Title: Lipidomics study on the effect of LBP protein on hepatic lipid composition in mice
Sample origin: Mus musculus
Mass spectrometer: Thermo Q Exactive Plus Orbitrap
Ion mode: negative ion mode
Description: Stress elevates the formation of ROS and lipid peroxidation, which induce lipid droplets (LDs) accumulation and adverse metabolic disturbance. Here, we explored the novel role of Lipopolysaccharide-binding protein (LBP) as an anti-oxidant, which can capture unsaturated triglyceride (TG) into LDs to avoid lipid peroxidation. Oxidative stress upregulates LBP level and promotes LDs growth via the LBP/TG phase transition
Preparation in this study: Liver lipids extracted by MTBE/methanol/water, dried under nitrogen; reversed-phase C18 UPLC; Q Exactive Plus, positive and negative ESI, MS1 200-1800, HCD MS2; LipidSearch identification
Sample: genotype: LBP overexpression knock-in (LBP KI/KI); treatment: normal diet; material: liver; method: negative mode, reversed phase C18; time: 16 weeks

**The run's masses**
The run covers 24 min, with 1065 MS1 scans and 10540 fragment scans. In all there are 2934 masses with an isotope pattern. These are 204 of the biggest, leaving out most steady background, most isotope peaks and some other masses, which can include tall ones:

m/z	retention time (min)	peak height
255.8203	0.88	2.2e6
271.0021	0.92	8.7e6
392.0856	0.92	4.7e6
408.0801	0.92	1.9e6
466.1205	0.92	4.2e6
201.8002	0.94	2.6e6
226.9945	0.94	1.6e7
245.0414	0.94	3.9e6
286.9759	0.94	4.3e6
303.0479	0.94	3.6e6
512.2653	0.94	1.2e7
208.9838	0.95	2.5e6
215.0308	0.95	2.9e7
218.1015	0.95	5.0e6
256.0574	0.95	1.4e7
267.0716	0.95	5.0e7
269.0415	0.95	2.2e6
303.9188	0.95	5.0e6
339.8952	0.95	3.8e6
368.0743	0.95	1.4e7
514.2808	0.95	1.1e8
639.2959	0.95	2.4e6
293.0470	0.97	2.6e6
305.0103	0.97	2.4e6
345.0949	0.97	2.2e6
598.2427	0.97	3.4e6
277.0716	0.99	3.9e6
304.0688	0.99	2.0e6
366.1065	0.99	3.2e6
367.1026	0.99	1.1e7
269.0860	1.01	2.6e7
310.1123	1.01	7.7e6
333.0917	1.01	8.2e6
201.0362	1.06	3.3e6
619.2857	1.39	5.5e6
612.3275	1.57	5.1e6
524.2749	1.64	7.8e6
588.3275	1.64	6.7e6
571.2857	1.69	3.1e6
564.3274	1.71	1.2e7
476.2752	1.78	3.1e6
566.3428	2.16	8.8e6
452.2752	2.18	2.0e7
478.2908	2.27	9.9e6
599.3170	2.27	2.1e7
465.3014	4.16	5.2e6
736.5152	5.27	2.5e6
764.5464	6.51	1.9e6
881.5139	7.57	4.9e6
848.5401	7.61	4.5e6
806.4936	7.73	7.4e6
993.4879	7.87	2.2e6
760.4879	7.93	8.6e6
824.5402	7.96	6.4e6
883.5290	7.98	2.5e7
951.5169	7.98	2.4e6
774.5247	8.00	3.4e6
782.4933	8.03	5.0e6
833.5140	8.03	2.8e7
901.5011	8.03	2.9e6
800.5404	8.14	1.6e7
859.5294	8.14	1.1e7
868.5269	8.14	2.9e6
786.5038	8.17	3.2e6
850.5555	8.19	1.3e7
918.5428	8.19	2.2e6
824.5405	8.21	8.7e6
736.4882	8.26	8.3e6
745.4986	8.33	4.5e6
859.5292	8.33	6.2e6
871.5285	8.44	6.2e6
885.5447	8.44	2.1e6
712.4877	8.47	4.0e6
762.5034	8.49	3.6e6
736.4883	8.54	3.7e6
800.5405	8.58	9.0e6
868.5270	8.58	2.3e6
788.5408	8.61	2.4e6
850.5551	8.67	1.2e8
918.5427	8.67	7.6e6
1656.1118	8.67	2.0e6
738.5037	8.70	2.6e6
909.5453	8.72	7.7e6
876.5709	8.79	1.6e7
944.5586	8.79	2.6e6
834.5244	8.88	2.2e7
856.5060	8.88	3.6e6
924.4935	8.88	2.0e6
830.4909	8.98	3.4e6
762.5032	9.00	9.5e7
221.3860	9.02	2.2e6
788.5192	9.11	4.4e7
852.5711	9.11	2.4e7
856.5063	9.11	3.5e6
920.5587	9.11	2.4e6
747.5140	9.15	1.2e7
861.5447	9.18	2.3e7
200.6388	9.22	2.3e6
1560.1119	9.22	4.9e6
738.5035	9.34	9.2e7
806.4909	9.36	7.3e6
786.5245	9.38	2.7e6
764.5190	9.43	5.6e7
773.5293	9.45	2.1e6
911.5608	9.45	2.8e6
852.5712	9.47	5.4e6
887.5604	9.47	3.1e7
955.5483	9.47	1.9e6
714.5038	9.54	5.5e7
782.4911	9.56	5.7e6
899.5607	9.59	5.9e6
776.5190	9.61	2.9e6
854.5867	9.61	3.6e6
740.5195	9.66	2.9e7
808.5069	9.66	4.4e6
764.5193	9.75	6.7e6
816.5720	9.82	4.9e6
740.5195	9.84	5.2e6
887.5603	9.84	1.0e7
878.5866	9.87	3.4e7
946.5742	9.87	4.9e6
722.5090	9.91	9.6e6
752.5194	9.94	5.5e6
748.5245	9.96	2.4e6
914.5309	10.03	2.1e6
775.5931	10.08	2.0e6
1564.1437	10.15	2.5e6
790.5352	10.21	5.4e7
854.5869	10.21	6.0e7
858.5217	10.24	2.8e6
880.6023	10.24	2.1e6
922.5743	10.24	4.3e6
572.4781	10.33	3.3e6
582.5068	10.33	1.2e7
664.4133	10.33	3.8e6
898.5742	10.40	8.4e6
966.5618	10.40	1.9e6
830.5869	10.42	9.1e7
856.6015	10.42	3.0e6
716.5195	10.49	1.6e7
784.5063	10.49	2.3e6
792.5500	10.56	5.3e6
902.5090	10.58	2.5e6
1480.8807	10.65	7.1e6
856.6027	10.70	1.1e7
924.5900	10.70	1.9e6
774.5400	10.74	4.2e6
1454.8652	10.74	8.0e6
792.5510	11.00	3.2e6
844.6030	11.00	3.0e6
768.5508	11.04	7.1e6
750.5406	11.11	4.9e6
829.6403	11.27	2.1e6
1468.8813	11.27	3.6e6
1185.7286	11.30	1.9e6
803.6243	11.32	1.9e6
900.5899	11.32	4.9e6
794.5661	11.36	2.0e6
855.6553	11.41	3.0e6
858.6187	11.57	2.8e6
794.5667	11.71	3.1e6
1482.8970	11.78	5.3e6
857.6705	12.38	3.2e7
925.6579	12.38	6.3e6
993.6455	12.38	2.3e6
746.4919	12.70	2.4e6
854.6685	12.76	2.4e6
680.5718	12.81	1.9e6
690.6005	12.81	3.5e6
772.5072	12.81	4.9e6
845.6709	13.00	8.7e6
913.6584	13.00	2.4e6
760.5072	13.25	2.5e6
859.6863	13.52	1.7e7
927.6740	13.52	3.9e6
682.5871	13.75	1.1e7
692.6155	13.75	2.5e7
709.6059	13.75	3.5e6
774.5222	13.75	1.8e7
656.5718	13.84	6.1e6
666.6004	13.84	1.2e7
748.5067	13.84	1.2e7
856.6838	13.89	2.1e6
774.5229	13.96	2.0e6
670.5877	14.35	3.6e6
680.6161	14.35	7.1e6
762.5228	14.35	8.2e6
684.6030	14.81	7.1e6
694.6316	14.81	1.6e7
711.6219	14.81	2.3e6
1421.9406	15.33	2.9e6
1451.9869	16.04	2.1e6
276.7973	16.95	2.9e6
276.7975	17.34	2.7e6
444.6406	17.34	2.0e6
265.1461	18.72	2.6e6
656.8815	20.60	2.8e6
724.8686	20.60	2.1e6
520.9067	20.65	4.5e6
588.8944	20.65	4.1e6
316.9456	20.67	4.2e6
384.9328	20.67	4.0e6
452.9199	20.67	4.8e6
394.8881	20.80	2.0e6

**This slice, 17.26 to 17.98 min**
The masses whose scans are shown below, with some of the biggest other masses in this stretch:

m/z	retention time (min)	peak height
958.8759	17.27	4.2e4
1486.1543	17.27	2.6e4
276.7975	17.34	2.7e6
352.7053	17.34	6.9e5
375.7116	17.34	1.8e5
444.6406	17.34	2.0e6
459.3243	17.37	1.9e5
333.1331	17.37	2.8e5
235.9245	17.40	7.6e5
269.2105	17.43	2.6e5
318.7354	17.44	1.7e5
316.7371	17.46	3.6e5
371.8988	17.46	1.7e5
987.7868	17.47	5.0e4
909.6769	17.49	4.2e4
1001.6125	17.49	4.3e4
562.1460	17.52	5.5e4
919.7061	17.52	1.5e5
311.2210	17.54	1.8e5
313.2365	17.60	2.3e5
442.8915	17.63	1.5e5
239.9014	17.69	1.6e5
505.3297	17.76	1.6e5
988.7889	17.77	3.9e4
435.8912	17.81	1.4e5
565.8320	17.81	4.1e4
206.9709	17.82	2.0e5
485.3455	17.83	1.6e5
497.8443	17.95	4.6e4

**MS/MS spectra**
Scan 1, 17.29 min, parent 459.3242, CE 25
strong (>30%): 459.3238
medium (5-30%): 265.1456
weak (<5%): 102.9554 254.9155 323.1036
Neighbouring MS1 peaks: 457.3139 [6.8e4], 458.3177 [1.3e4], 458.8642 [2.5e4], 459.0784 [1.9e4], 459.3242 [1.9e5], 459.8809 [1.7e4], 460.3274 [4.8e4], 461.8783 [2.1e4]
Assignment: Ion formula probably C32H43O2-. Another ion of the same compound would help confirm this.

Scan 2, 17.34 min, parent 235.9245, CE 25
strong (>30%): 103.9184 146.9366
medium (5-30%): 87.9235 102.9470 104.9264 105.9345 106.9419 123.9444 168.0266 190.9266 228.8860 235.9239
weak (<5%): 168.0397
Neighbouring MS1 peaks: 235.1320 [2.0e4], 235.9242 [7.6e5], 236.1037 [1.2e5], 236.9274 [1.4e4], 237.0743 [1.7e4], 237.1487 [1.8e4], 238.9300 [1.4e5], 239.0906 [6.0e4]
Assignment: Reads as inorganic or metal-containing ion.

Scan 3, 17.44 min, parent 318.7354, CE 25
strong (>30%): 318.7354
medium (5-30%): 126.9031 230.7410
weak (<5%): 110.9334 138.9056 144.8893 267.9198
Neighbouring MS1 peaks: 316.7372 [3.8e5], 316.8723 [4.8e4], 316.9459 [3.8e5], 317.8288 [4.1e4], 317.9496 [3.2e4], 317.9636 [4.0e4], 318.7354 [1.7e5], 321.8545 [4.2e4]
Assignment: Reads as inorganic or metal-containing ion.

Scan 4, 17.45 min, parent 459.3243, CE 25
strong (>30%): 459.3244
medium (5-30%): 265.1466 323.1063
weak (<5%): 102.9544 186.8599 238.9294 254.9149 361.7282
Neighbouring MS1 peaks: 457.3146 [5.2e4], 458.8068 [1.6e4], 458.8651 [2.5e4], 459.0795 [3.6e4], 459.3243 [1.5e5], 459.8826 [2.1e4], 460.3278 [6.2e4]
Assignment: Ion formula probably C32H43O2-. Another ion of the same compound would help confirm this.

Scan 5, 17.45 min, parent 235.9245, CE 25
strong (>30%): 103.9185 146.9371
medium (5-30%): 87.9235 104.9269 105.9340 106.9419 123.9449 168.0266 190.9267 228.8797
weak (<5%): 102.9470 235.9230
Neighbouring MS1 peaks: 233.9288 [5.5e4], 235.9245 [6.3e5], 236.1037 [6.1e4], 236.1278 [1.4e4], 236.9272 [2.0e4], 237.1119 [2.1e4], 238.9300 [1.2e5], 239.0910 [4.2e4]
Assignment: Reads as inorganic or metal-containing ion.

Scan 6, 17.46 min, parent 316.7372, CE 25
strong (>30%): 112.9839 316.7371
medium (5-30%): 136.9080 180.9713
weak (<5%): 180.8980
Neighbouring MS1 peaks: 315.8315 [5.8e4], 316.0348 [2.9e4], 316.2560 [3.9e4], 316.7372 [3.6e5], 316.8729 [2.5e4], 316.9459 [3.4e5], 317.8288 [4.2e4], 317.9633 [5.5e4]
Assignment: Reads as inorganic or metal-containing ion. The spectrum may be mixed.

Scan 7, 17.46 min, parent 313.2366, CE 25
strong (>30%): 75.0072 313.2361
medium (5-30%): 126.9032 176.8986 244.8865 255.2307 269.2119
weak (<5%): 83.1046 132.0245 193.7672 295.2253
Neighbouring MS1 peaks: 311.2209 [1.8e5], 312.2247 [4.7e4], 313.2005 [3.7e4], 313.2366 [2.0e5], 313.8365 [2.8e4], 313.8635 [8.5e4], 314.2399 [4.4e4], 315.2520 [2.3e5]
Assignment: Ion formula probably C18H33O4-.
Assigned peaks: m/z 313.2361 C18H33O4- (precursor); m/z 295.2253 C18H31O3- (loss of H2O); m/z 255.2307 C16H31O2- (loss of C2H2O2); m/z 75.0072 C2H3O3-
Ranked candidates for C18H34O4 [M-H]-: 2-hexadecanoyloxyacetic acid, CCCCCCCCCCCCCCCC(=O)OCC(=O)O 0.11; other 0.89

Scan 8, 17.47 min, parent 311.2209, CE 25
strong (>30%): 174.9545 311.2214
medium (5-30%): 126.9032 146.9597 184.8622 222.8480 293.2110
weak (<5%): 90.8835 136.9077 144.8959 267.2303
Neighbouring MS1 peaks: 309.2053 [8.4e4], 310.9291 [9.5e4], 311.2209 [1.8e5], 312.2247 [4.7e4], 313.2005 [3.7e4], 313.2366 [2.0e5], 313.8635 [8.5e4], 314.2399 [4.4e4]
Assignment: Ion formula probably C18H31O4-.

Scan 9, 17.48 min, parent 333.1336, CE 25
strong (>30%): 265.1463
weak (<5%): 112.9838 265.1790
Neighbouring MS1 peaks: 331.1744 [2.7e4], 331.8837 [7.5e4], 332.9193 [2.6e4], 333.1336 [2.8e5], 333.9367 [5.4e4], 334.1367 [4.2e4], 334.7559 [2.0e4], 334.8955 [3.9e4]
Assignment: [M-H+HCOONa]- of C12H26O4S; probably Dodecyl sulfate, CCCCCCCCCCCCOS(=O)(=O)O or a near isomer. Another ion of the same compound would help confirm this.
Assigned peaks: m/z 265.1463 C12H25O4S- (loss of CHNaO2)

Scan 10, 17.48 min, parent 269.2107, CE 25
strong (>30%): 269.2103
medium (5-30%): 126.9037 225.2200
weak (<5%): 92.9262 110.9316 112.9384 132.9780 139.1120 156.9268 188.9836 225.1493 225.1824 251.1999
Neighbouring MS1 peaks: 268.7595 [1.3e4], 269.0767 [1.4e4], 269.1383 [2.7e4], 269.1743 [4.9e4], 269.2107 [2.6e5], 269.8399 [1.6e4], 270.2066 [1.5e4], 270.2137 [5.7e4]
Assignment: Ion formula probably C16H29O3-. A better scan would help confirm this.

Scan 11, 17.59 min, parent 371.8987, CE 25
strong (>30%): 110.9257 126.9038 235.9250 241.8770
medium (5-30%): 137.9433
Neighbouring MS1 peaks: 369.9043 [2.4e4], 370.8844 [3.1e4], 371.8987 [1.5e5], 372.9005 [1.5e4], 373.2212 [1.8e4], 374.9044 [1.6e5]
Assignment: Reads as inorganic or metal-containing ion.

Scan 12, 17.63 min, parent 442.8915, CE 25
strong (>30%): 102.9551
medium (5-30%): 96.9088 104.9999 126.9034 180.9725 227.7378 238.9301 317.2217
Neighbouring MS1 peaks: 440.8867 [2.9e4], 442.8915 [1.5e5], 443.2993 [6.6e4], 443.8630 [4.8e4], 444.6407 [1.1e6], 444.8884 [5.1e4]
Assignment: Reads as inorganic or metal-containing ion.

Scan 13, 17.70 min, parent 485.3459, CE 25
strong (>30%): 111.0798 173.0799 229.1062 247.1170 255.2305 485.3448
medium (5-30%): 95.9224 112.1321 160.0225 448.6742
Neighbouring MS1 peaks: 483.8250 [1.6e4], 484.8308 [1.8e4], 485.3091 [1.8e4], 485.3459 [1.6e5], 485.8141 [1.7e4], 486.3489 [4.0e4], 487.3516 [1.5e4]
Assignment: Composition C27H49O7-; not identified further. Likely class: Glycerolipids.
Assigned peaks: m/z 485.3448 C27H49O7- (precursor); m/z 255.2305 C16H31O2-; m/z 247.1170 C11H19O6-; m/z 229.1062 C11H17O5-; m/z 173.0799 C8H13O4-; m/z 111.0798 C7H11O-

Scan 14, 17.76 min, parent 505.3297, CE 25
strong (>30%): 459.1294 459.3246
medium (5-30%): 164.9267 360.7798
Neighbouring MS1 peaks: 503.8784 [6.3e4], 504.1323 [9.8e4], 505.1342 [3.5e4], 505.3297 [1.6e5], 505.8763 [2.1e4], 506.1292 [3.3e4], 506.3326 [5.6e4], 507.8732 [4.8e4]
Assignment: Ion formula probably C33H45O4-. A better scan would help confirm this.
Assigned peaks: m/z 459.3246 C32H43O2- (loss of CH2O2)

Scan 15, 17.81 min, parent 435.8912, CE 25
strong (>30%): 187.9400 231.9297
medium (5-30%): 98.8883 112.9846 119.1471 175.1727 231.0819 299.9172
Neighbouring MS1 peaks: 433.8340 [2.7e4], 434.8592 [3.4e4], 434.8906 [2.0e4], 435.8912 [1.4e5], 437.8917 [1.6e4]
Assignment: Reads as inorganic or metal-containing ion.

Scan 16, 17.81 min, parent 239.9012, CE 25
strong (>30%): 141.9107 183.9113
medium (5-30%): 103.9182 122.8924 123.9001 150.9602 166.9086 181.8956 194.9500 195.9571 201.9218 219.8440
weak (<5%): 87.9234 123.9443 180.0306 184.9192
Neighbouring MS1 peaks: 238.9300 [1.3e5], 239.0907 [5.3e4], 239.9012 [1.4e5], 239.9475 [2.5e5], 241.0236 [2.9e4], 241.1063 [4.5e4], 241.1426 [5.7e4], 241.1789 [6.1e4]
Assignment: Reads as inorganic or metal-containing ion. The spectrum may be mixed.

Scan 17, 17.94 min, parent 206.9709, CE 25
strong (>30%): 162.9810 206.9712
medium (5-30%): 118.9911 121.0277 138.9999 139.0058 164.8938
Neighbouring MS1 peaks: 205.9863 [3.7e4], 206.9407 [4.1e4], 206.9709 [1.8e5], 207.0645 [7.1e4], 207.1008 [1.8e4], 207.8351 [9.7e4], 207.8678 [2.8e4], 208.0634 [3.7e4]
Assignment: Reads as inorganic or metal-containing ion.

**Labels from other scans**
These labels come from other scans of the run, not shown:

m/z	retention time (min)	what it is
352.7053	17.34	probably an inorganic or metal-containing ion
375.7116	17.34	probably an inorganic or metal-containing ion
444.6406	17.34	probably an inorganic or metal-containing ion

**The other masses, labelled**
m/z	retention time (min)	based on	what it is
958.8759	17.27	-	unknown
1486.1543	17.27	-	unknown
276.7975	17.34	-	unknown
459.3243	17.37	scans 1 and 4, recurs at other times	tentatively C32H43O2- (perhaps background, or a peak's tail)
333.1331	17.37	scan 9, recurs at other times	likely Dodecyl sulfate or an isomer, C12H26O4S [M-H+HCOONa]-, usually a lab contaminant (perhaps background, or a peak's tail)
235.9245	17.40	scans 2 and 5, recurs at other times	probably an inorganic or metal-containing ion (perhaps background, or a peak's tail)
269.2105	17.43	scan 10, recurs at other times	tentatively C16H29O3- (perhaps background, or a peak's tail)
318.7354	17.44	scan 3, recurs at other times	probably an inorganic or metal-containing ion (perhaps background, or a peak's tail)
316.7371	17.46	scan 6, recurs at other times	probably an inorganic or metal-containing ion (perhaps background, or a peak's tail)
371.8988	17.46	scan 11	probably an inorganic or metal-containing ion
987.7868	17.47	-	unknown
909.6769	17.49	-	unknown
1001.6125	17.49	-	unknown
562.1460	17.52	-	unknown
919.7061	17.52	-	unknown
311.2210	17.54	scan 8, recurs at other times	tentatively C18H31O4- (perhaps background, or a peak's tail)
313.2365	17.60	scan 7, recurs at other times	tentatively C18H33O4- (perhaps background, or a peak's tail)
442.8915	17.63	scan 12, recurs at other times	probably an inorganic or metal-containing ion (perhaps background, or a peak's tail)
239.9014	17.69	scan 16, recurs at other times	probably an inorganic or metal-containing ion (perhaps background, or a peak's tail)
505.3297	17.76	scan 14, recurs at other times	tentatively C33H45O4- (perhaps background, or a peak's tail)
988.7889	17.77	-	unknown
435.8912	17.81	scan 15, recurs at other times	probably an inorganic or metal-containing ion (perhaps background, or a peak's tail)
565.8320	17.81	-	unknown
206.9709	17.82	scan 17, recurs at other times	probably an inorganic or metal-containing ion (perhaps background, or a peak's tail)
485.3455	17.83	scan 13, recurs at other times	C27H49O7- (perhaps background, or a peak's tail)
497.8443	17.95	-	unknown